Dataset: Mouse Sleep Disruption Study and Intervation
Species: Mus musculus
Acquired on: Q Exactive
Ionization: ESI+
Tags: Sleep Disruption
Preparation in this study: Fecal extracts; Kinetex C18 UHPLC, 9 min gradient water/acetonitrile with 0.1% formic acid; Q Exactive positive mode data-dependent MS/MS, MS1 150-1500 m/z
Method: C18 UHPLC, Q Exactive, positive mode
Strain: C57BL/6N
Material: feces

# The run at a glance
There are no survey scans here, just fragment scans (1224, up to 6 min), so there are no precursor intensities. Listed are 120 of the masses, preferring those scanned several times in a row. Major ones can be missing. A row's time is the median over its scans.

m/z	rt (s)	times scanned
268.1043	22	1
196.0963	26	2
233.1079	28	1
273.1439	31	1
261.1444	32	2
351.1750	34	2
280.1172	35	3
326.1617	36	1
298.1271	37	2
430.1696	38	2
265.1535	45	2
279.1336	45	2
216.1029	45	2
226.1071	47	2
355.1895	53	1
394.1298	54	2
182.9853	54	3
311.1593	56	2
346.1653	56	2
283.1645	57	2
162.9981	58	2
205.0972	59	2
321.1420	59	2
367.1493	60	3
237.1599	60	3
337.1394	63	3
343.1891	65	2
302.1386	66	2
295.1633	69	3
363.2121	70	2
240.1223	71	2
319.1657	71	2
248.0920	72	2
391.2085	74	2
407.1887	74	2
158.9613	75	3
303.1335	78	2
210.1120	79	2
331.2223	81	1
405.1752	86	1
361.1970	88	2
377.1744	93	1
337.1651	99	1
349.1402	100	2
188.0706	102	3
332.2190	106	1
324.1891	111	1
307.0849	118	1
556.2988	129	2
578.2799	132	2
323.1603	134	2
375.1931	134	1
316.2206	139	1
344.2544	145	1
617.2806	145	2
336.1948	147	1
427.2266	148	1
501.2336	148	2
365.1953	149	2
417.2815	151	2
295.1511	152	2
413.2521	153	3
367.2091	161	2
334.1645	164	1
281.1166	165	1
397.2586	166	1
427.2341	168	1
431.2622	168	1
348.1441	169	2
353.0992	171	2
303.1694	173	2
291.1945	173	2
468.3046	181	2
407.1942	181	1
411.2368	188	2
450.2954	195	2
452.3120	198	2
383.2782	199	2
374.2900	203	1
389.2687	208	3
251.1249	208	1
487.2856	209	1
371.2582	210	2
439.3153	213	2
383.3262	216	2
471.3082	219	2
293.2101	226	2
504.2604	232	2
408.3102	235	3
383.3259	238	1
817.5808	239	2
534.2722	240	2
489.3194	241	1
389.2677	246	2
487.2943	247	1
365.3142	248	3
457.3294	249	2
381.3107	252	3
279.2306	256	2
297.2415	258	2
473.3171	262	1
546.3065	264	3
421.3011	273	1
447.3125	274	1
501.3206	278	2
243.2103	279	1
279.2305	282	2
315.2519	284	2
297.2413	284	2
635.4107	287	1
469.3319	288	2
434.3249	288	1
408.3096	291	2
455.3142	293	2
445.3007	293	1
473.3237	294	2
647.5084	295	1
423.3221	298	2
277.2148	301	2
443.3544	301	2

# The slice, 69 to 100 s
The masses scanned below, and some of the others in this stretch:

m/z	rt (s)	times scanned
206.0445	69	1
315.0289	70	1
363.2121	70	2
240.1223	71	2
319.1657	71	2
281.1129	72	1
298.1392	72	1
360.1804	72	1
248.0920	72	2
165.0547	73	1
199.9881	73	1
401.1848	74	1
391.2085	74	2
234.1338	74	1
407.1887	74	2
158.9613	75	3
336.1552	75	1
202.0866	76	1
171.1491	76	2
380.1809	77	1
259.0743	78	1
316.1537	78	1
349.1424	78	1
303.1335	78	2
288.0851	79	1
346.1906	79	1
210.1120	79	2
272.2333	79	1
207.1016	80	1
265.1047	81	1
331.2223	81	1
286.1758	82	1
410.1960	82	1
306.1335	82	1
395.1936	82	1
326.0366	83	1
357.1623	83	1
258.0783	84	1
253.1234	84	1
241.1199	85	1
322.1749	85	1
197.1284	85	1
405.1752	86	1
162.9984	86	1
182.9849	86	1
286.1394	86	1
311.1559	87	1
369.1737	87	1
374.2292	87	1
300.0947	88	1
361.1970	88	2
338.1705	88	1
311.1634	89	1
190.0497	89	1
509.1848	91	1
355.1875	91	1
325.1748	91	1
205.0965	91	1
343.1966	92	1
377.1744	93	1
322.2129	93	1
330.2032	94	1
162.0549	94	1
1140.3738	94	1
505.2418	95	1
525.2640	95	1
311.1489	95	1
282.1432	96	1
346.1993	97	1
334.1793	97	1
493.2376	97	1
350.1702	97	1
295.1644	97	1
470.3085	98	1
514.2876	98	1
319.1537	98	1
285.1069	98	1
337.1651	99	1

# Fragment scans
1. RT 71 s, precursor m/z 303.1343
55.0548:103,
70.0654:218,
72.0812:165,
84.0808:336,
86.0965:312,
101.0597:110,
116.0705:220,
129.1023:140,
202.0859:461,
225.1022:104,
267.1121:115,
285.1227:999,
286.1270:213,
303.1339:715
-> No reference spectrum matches. Tentative formulas, best first: C16H19N2O4+, score 0.73. The first would be C16H18N2O4 as [M+H]+. Assuming C16H19N2O4+: peaks explained: 285.1227 C16H17N2O3+, 267.1121 C16H15N2O2+, 225.1022 C14H13N2O+, 202.0859 C12H12NO2+, 129.1023 C6H13N2O+, 116.0705 C5H10NO2+, 101.0597 C5H9O2+, 86.0965 C5H12N+, 84.0808 C5H10N+, 72.0812 C4H10N+, 70.0654 C4H8N+, 55.0548 C4H7+. Losses from the precursor: H2O to 285.1227, 2 H2O to 267.1121.

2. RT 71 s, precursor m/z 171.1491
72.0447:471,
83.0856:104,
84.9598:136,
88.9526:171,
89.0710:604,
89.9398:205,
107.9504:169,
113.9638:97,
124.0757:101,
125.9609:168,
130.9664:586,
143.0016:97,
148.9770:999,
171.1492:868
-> Tentative composition C9H19N2O+. Much of the strong signal is not assigned to this ion.

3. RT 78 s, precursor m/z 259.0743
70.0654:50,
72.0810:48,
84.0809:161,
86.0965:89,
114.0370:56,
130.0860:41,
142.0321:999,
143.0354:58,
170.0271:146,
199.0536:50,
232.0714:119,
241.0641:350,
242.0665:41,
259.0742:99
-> Ion C10H15N2O4S+, likely [M+H]+ of C10H14N2O4S; structure open. Likely class: Carboxylic acids and derivatives.
Peaks: 70.0654 C4H8N+; 72.0810 C4H10N+; 84.0809 C5H10N+; 86.0965 C5H12N+; 114.0370 C5H8NS+; 142.0321 C6H8NOS+; 170.0271 C7H8NO2S+ (loss of C3H7NO2); 199.0536 C8H11N2O2S+ (loss of C2H4O2); 241.0641 C10H13N2O3S+ (loss of H2O); 259.0742 C10H15N2O4S+ (precursor)

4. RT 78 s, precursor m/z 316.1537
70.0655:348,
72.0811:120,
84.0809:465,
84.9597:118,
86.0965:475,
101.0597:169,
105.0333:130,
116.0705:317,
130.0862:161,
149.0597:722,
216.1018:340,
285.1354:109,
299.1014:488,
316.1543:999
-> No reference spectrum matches. No confident formula. By mass alone: 116.0705 C5H10NO2+, 86.0965 C5H12N+, 84.0809 C5H10N+, 72.0811 C4H10N+, 70.0655 C4H8N+.

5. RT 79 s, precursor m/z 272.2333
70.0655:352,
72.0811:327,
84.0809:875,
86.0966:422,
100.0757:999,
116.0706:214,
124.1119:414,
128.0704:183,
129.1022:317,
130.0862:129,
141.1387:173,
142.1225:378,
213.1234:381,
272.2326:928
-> Ion C14H30N3O2+, likely [M+H]+ of C14H29N3O2; structure open.
Peaks: 70.0655 C4H8N+; 72.0811 C4H10N+; 84.0809 C5H10N+; 86.0966 C5H12N+; 100.0757 C5H10NO+; 116.0706 C5H10NO2+; 124.1119 C8H14N+; 128.0704 C6H10NO2+; 129.1022 C6H13N2O+; 141.1387 C8H17N2+; 142.1225 C8H16NO+; 272.2326 C14H30N3O2+ (precursor)

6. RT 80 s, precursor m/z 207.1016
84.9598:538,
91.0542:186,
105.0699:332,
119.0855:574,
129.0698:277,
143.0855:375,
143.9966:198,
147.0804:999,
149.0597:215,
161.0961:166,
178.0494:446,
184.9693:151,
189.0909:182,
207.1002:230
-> Composition C12H15O3+; not identified further.
Ranked candidates for C12H14O3 [M+H]+: CC(=O)C=CC=CC=CC1CCC(=O)O1 (in silico), p=0.06; 1,5,5a,6,7,8a,9,9a-octahydroazuleno[6,7-b]furan-2,8-dione, O=C1CC2CC3C(=O)CCC3CC=C2O1, p=0.06; not listed, p=0.88
Peaks: 91.0542 C7H7+; 105.0699 C8H9+; 119.0855 C9H11+ (loss of C3H4O3); 129.0698 C10H9+ (loss of C2H6O3); 143.0855 C11H11+ (loss of CH2O2 + H2O); 147.0804 C10H11O+ (loss of C2H4O2); 149.0597 C9H9O2+ (loss of C3H6O); 161.0961 C11H13O+ (loss of CH2O2); 189.0909 C12H13O2+ (loss of H2O); 207.1002 C12H15O3+ (precursor)

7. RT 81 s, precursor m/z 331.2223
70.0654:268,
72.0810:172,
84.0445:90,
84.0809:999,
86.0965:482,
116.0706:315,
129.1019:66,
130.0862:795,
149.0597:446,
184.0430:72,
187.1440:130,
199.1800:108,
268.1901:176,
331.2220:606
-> Ion C16H31N2O5+, likely [M+H]+ of C16H30N2O5; structure open.
Peaks: 70.0654 C4H8N+; 72.0810 C4H10N+; 84.0445 C4H6NO+; 84.0809 C5H10N+; 86.0965 C5H12N+; 116.0706 C5H10NO2+; 129.1019 C6H13N2O+; 149.0597 C9H9O2+; 187.1440 C9H19N2O2+; 199.1800 C11H23N2O+; 268.1901 C15H26NO3+ (loss of CH5NO2); 331.2220 C16H31N2O5+ (precursor)

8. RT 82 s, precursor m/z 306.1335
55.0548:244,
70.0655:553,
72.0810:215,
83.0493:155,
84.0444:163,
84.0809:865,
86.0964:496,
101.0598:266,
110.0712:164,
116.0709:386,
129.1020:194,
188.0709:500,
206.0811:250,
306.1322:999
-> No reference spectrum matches. Tentative formulas, best first: C16H20NO5+, score 0.70. The first would be C16H19NO5 as [M+H]+. Assuming C16H20NO5+: peaks explained: 206.0811 C11H12NO3+, 188.0709 C11H10NO2+, 116.0709 C5H10NO2+, 101.0598 C5H9O2+, 86.0964 C5H12N+, 84.0809 C5H10N+, 84.0444 C4H6NO+, 83.0493 C5H7O+, 72.0810 C4H10N+, 70.0655 C4H8N+, 55.0548 C4H7+.

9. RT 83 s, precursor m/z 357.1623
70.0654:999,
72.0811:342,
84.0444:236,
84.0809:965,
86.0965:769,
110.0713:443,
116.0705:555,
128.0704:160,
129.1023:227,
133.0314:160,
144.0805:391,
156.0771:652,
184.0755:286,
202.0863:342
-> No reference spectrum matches. No confident formula. By mass alone: 144.0805 C10H10N+, 116.0705 C5H10NO2+, 86.0965 C5H12N+, 84.0809 C5H10N+, 84.0444 C4H6NO+, 72.0811 C4H10N+, 70.0654 C4H8N+.

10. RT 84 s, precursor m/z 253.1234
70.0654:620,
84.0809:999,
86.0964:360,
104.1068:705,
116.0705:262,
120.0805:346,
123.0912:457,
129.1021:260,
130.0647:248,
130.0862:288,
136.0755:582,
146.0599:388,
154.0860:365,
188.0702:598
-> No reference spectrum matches. No confident formula. By mass alone: 116.0705 C5H10NO2+, 104.1068 C5H14NO+, 86.0964 C5H12N+, 84.0809 C5H10N+, 70.0654 C4H8N+.

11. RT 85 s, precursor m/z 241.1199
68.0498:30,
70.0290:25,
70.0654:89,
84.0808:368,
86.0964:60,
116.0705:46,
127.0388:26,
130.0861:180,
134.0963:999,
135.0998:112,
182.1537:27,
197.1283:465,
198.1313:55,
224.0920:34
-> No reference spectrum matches. No confident formula. By mass alone: 134.0963 C9H12N+, 86.0964 C5H12N+, 84.0808 C5H10N+, 70.0654 C4H8N+.

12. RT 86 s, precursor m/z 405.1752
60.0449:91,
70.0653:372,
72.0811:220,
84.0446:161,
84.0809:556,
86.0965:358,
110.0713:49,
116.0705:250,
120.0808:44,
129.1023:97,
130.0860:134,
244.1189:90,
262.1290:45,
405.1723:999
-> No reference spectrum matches. Tentative formulas, best first: C19H25N4O6+, score 0.17. By mass alone: 120.0808 C8H10N+, 116.0705 C5H10NO2+, 86.0965 C5H12N+, 84.0809 C5H10N+, 84.0446 C4H6NO+, 72.0811 C4H10N+, 70.0653 C4H8N+, 60.0449 C2H6NO+.

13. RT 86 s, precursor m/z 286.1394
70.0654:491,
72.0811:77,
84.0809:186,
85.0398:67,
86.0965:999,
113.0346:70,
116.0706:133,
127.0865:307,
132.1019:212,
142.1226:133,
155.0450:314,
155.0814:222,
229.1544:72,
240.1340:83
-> Ion C12H20N3O5+, likely [M+H]+ of C12H19N3O5; structure open. Likely class: Carboxylic acids and derivatives.
Ranked candidates for C12H19N3O5 [M+H]+: CC(C)CC(NC(=O)CCC1NC(=O)NC1=O)C(=O)O, p=0.24; not listed, p=0.76
Peaks: 70.0654 C4H8N+; 72.0811 C4H10N+; 84.0809 C5H10N+; 85.0398 C3H5N2O+; 86.0965 C5H12N+; 113.0346 C4H5N2O2+; 116.0706 C5H10NO2+; 127.0865 C6H11N2O+; 132.1019 C6H14NO2+; 142.1226 C8H16NO+; 155.0450 C6H7N2O3+; 155.0814 C7H11N2O2+; 240.1340 C11H18N3O3+ (loss of CH2O2)

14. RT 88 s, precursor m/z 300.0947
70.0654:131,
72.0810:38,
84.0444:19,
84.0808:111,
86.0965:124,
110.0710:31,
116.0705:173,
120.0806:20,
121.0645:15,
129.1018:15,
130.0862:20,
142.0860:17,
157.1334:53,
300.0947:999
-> Composition C13H15N3NaO4+; not identified further. Another ion of the same compound would help confirm this.
Peaks: 70.0654 C4H8N+; 72.0810 C4H10N+; 84.0444 C4H6NO+; 84.0808 C5H10N+; 86.0965 C5H12N+; 110.0710 C5H8N3+; 116.0705 C5H10NO2+; 120.0806 C8H10N+; 121.0645 C8H9O+; 142.0860 C7H12NO2+; 300.0947 C13H15N3NaO4+ (precursor)

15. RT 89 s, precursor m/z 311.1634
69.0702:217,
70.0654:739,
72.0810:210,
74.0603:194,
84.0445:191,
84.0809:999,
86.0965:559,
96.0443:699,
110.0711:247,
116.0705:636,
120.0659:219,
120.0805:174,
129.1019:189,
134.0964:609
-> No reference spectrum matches. No confident formula. By mass alone: 134.0964 C9H12N+, 120.0805 C8H10N+, 120.0659 C4H10NO3+, 116.0705 C5H10NO2+, 86.0965 C5H12N+, 84.0809 C5H10N+, 84.0445 C4H6NO+, 74.0603 C3H8NO+, 72.0810 C4H10N+, 70.0654 C4H8N+, 69.0702 C5H9+.

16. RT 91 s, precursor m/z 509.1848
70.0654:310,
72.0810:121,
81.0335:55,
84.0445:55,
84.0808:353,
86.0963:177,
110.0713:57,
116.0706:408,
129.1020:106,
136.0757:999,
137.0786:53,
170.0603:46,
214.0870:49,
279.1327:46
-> Ion C22H29N4O10+, likely [M+H]+ of C22H28N4O10; structure open.
Ranked candidates for C22H28N4O10 [M+H]+: NC(CC(=O)O)C(=O)NC(CC(=O)O)C(=O)NC(Cc1ccc(O)cc1)C(=O)N1CCCC1C(=O)O (in silico), p=0.19; not listed, p=0.81
Peaks: 70.0654 C4H8N+; 72.0810 C4H10N+; 81.0335 C5H5O+; 84.0445 C4H6NO+; 84.0808 C5H10N+; 86.0963 C5H12N+; 110.0713 C5H8N3+; 116.0706 C5H10NO2+; 129.1020 C6H13N2O+; 136.0757 C8H10NO+; 170.0603 C11H8NO+; 214.0870 C13H12NO2+; 279.1327 C14H19N2O4+

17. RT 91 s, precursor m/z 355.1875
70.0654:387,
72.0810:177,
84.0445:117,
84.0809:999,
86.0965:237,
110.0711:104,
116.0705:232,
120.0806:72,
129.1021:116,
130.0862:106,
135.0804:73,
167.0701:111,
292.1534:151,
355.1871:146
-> Tentative composition C17H27N2O6+.
Peaks: 70.0654 C4H8N+; 72.0810 C4H10N+; 84.0445 C4H6NO+; 84.0809 C5H10N+; 86.0965 C5H12N+; 116.0705 C5H10NO2+; 120.0806 C8H10N+; 129.1021 C6H13N2O+; 135.0804 C9H11O+; 167.0701 C9H11O3+; 292.1534 C16H22NO4+ (loss of CH5NO2); 355.1871 C17H27N2O6+ (precursor)

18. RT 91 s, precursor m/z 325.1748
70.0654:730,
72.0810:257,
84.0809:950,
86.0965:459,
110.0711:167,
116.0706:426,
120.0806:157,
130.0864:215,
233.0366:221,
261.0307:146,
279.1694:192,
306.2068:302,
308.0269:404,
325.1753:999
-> Tentative composition C16H25N2O5+. Another ion of the same compound would help confirm this.
Peaks: 70.0654 C4H8N+; 72.0810 C4H10N+; 84.0809 C5H10N+; 86.0965 C5H12N+; 116.0706 C5H10NO2+; 120.0806 C8H10N+; 279.1694 C15H23N2O3+ (loss of CH2O2); 325.1753 C16H25N2O5+ (precursor)

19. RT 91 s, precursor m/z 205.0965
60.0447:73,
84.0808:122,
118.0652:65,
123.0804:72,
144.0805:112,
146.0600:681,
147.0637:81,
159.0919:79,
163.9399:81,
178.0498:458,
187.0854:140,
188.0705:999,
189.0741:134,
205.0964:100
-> Likely Tryptophan, NC(Cc1c[nH]c2ccccc12)C(=O)O (C11H12N2O2, [M+H]+). Likely class: Indoles and derivatives.
Ranked candidates for C11H12N2O2 [M+H]+: Tryptophan, NC(Cc1c[nH]c2ccccc12)C(=O)O, p=0.85; not listed, p=0.15
Peaks: 60.0447 C2H6NO+; 84.0808 C5H10N+; 118.0652 C8H8N+ (*c1c[nH]c2ccccc12); 123.0804 C8H11O+ (loss of C3H2N2O); 144.0805 C10H10N+ (loss of CH3NO2); 146.0600 C9H8NO+ (loss of C2H5NO); 159.0919 C10H11N2+ tryptophan immonium; 187.0854 C11H11N2O+ (loss of H2O); 188.0705 C11H10NO2+ (loss of NH3); 205.0964 C11H13N2O2+ (precursor)

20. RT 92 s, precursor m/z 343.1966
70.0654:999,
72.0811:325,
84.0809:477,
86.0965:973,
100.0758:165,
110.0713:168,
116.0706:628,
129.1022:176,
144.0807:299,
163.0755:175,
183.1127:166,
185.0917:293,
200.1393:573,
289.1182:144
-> Ion C15H27N4O5+, likely [M+H]+ of C15H26N4O5; structure open. Likely class: Carboxylic acids and derivatives.
Ranked candidates for C15H26N4O5 [M+H]+: Asn-Ile-Pro, CCC(C)C(NC(=O)C(N)CC(N)=O)C(=O)N1CCCC1C(=O)O, p=0.14; Asn-Leu-Pro, CC(C)CC(NC(=O)C(N)CC(N)=O)C(=O)N1CCCC1C(=O)O, p=0.03; not listed, p=0.83
Peaks: 70.0654 C4H8N+; 72.0811 C4H10N+; 84.0809 C5H10N+; 86.0965 C5H12N+; 100.0758 C5H10NO+; 110.0713 C5H8N3+; 116.0706 C5H10NO2+; 129.1022 C6H13N2O+; 144.0807 C10H10N+; 163.0755 C10H11O2+; 183.1127 C9H15N2O2+; 185.0917 C8H13N2O3+; 200.1393 C9H18N3O2+

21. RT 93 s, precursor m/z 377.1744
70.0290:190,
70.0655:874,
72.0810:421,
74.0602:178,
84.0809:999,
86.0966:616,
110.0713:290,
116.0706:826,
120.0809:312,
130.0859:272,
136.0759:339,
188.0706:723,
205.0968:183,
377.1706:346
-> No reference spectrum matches. No confident formula. By mass alone: 120.0809 C8H10N+, 116.0706 C5H10NO2+, 86.0966 C5H12N+, 84.0809 C5H10N+, 74.0602 C3H8NO+, 72.0810 C4H10N+, 70.0655 C4H8N+, 70.0290 C3H4NO+.

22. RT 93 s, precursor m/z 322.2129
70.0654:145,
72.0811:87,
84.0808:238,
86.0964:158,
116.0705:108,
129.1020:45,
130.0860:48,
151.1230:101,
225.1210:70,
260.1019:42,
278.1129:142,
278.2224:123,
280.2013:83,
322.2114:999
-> Ion C17H28N3O3+, likely [M+H]+ of C17H27N3O3; structure open.
Peaks: 70.0654 C4H8N+; 72.0811 C4H10N+; 84.0808 C5H10N+; 86.0964 C5H12N+; 116.0705 C5H10NO2+; 129.1020 C6H13N2O+; 151.1230 C9H15N2+; 278.2224 C16H28N3O+ (loss of CO2); 280.2013 C15H26N3O2+ (loss of C2H2O); 322.2114 C17H28N3O3+ (precursor)

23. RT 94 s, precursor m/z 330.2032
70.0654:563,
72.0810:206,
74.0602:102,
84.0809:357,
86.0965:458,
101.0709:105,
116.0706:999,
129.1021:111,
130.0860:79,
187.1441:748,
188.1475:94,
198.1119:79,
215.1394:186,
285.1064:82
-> Ion C15H28N3O5+, likely [M+H]+ of C15H27N3O5; structure open. Likely class: Carboxylic acids and derivatives.
Ranked candidates for C15H27N3O5 [M+H]+: Thr-Ile-Pro, CCC(C)C(NC(=O)C(N)C(C)O)C(=O)N1CCCC1C(=O)O, p=0.17; Thr-Leu-Pro, CC(C)CC(NC(=O)C(N)C(C)O)C(=O)N1CCCC1C(=O)O, p=0.09; not listed, p=0.74
Peaks: 70.0654 C4H8N+; 72.0810 C4H10N+; 74.0602 C3H8NO+; 84.0809 C5H10N+; 86.0965 C5H12N+; 101.0709 C4H9N2O+; 116.0706 C5H10NO2+; 129.1021 C6H13N2O+; 187.1441 C9H19N2O2+; 198.1119 C10H16NO3+; 215.1394 C10H19N2O3+

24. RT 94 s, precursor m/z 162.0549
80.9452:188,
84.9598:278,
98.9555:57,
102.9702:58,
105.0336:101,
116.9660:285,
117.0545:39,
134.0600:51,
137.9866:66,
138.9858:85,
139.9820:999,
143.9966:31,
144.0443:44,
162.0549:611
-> Likely magnesium adduct ion: MgC3H12N3OS+.

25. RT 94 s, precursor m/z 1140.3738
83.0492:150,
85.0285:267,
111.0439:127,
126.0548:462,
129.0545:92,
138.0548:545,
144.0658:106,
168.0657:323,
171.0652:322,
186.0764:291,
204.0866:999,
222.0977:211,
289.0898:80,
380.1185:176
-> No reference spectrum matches. No confident formula. By mass alone: 144.0658 C6H10NO3+, 85.0285 C4H5O2+.

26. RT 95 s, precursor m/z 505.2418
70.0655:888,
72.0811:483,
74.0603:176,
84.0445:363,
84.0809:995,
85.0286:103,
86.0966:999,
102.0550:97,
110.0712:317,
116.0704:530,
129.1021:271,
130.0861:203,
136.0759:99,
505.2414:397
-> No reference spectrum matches. No confident formula. By mass alone: 116.0704 C5H10NO2+, 102.0550 C4H8NO2+, 86.0966 C5H12N+, 85.0286 C4H5O2+, 84.0809 C5H10N+, 84.0445 C4H6NO+, 74.0603 C3H8NO+, 72.0811 C4H10N+, 70.0655 C4H8N+.

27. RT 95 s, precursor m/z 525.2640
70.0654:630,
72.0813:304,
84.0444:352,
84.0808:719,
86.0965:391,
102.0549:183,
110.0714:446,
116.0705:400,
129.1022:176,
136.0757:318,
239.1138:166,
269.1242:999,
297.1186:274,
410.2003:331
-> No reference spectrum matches. Tentative formulas, best first: C22H41N2O12+, score 0.17. By mass alone: 116.0705 C5H10NO2+, 102.0549 C4H8NO2+, 86.0965 C5H12N+, 84.0808 C5H10N+, 84.0444 C4H6NO+, 72.0813 C4H10N+, 70.0654 C4H8N+.

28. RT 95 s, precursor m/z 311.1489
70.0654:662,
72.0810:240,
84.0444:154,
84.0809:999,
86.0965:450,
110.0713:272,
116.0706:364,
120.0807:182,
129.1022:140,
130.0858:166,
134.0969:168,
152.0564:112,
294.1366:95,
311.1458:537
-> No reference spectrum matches. Tentative formulas, best first: C17H19N4O2+, score 0.09. By mass alone: 134.0969 C9H12N+, 120.0807 C8H10N+, 116.0706 C5H10NO2+, 86.0965 C5H12N+, 84.0809 C5H10N+, 84.0444 C4H6NO+, 72.0810 C4H10N+, 70.0654 C4H8N+.

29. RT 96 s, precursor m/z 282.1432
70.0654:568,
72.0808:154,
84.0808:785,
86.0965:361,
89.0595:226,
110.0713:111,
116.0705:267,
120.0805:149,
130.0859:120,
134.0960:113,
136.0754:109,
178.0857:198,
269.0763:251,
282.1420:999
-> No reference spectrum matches. Tentative formulas, best first: C13H20N3O4+, score 0.60. The first would be C13H19N3O4 as [M+H]+. Assuming C13H20N3O4+: fragments: 178.0857 C10H12NO2+, 136.0754 C8H10NO+, 134.0960 C9H12N+, 120.0805 C8H10N+, 116.0705 C5H10NO2+, 110.0713 C5H8N3+, 89.0595 C4H9O2+, 86.0965 C5H12N+, 84.0808 C5H10N+, 72.0808 C4H10N+, 70.0654 C4H8N+.

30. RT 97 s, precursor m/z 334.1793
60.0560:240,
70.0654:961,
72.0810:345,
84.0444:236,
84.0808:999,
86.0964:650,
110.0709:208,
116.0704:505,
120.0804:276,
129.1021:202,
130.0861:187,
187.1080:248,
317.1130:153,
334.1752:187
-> Ion C14H28N3O4S+, likely [M+H]+ of C14H27N3O4S; structure open. A better scan would help confirm this.
Ranked candidates for C14H27N3O4S [M+H]+: Ala-Ile-Met, CCC(C)C(NC(=O)C(C)N)C(=O)NC(CCSC)C(=O)O, p=0.26; Ala-Leu-Met, CSCCC(NC(=O)C(CC(C)C)NC(=O)C(C)N)C(=O)O, p=0.07; not listed, p=0.67
Peaks: 70.0654 C4H8N+; 72.0810 C4H10N+; 84.0444 C4H6NO+; 84.0808 C5H10N+; 86.0964 C5H12N+; 110.0709 C5H8N3+; 116.0704 C5H10NO2+; 120.0804 C8H10N+; 129.1021 C6H13N2O+; 187.1080 C8H15N2O3+; 334.1752 C14H28N3O4S+ (precursor)

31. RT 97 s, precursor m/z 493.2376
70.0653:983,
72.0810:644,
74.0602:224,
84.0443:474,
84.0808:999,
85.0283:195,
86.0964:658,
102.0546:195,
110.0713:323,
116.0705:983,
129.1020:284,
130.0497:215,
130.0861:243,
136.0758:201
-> Ion C20H34N6NaO7+, likely [M+Na]+ of C20H34N6O7; structure open. A better scan would help confirm this.
Peaks: 70.0653 C4H8N+; 72.0810 C4H10N+; 74.0602 C3H8NO+; 84.0443 C4H6NO+; 84.0808 C5H10N+; 85.0283 C4H5O2+; 86.0964 C5H12N+; 102.0546 C4H8NO2+; 110.0713 C5H8N3+; 116.0705 C5H10NO2+; 129.1020 C6H13N2O+; 130.0497 C5H8NO3+; 136.0758 C8H10NO+

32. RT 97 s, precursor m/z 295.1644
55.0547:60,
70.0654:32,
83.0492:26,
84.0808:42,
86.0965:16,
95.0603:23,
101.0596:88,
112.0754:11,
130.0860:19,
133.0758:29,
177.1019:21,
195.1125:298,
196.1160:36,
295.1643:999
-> Composition C15H23N2O4+; not identified further.
Peaks: 55.0547 C4H7+; 70.0654 C4H8N+; 83.0492 C5H7O+; 84.0808 C5H10N+; 86.0965 C5H12N+; 95.0603 C5H7N2+; 101.0596 C5H9O2+; 133.0758 C8H9N2+; 177.1019 C10H13N2O+; 195.1125 C10H15N2O2+; 295.1643 C15H23N2O4+ (precursor)

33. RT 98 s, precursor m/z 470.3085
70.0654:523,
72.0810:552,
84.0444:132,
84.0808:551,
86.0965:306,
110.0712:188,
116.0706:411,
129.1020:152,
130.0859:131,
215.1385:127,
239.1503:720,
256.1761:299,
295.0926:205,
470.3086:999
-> Ion C21H40N7O5+, likely [M+H]+ of C21H39N7O5; structure open. Likely class: Polypeptides.
Ranked candidates for C21H39N7O5 [M+H]+: CC(C)C(N)C(=O)NC(CCCNC(=N)N)C(=O)NC(C(=O)N1CCCC1C(=O)O)C(C)C (in silico), p=0.15; not listed, p=0.85
Peaks: 70.0654 C4H8N+; 72.0810 C4H10N+; 84.0444 C4H6NO+; 84.0808 C5H10N+; 86.0965 C5H12N+; 110.0712 C5H8N3+; 116.0706 C5H10NO2+; 129.1020 C6H13N2O+; 215.1385 C10H19N2O3+; 239.1503 C11H19N4O2+; 256.1761 C11H22N5O2+; 470.3086 C21H40N7O5+ (precursor)

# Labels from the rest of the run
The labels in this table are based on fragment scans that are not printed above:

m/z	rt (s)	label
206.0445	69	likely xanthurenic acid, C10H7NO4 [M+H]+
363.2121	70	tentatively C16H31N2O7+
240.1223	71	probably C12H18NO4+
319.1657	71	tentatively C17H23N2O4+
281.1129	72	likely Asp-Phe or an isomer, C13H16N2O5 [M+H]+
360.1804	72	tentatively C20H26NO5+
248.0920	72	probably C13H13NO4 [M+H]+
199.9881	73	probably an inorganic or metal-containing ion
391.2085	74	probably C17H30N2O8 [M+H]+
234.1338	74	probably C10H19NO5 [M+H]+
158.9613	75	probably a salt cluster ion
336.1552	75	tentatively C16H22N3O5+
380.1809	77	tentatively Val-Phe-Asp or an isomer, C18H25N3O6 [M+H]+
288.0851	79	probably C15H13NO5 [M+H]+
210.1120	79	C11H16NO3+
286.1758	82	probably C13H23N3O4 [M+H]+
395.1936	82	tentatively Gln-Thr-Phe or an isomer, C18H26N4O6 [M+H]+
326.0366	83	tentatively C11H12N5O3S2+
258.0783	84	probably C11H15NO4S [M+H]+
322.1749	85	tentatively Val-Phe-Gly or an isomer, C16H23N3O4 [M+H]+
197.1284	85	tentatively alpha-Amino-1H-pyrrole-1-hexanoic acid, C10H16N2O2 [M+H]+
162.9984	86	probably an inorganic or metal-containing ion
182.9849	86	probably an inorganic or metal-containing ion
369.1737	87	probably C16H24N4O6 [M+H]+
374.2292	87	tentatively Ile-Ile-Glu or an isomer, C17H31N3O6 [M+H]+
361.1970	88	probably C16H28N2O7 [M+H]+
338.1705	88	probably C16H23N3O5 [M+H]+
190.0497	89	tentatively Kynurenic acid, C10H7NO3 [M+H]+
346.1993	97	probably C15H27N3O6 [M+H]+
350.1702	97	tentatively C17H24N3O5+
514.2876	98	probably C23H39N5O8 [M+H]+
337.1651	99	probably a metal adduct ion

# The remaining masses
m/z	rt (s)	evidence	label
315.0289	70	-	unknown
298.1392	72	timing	probably [M+NH4]+ of the molecule that gives 281.1129 (likely Asp-Phe or an isomer)
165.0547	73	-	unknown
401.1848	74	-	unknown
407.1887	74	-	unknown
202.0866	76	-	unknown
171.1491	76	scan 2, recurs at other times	tentatively C9H19N2O+ (the spectrum may be mixed) (perhaps background, or a peak's tail)
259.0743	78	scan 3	probably C10H14N2O4S [M+H]+
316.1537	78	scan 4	unknown
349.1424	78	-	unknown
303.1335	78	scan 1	unknown
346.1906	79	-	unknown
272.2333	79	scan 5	probably C14H29N3O2 [M+H]+
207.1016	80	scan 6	C12H15O3+
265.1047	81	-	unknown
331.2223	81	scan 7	probably C16H30N2O5 [M+H]+
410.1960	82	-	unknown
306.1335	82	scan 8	unknown
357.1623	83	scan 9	unknown
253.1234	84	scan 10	unknown
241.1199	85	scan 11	unknown
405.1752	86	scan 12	unknown
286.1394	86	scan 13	probably C12H19N3O5 [M+H]+
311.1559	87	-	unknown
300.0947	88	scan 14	probably C13H15N3NaO4+
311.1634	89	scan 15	unknown
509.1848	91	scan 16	probably C22H28N4O10 [M+H]+
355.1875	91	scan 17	tentatively C17H27N2O6+
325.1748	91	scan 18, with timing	probably [M+H-2H2O]+ of the molecule that gives 361.1970 (C16H28N2O7)
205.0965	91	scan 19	likely Tryptophan, C11H12N2O2 [M+H]+
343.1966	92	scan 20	probably C15H26N4O5 [M+H]+
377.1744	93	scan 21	unknown
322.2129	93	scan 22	probably C17H27N3O3 [M+H]+
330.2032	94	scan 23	probably C15H27N3O5 [M+H]+
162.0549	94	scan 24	probably a magnesium adduct ion
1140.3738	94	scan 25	unknown
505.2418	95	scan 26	unknown
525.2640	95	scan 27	unknown
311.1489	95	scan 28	unknown
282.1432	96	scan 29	unknown
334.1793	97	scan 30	probably C14H27N3O4S [M+H]+
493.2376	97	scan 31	probably C20H34N6O7 [M+Na]+
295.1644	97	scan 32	C15H23N2O4+
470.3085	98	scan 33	probably C21H39N7O5 [M+H]+
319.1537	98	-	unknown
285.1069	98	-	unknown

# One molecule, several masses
- At 72 s, 2 masses probably come from one molecule, likely Asp-Phe or an isomer (C13H16N2O5): 281.1129 [M+H]+ and 298.1392 [M+NH4]+.
- At 88 s, 2 masses probably come from one molecule, C16H28N2O7: 361.1970 [M+H]+ and 325.1748 [M+H-2H2O]+.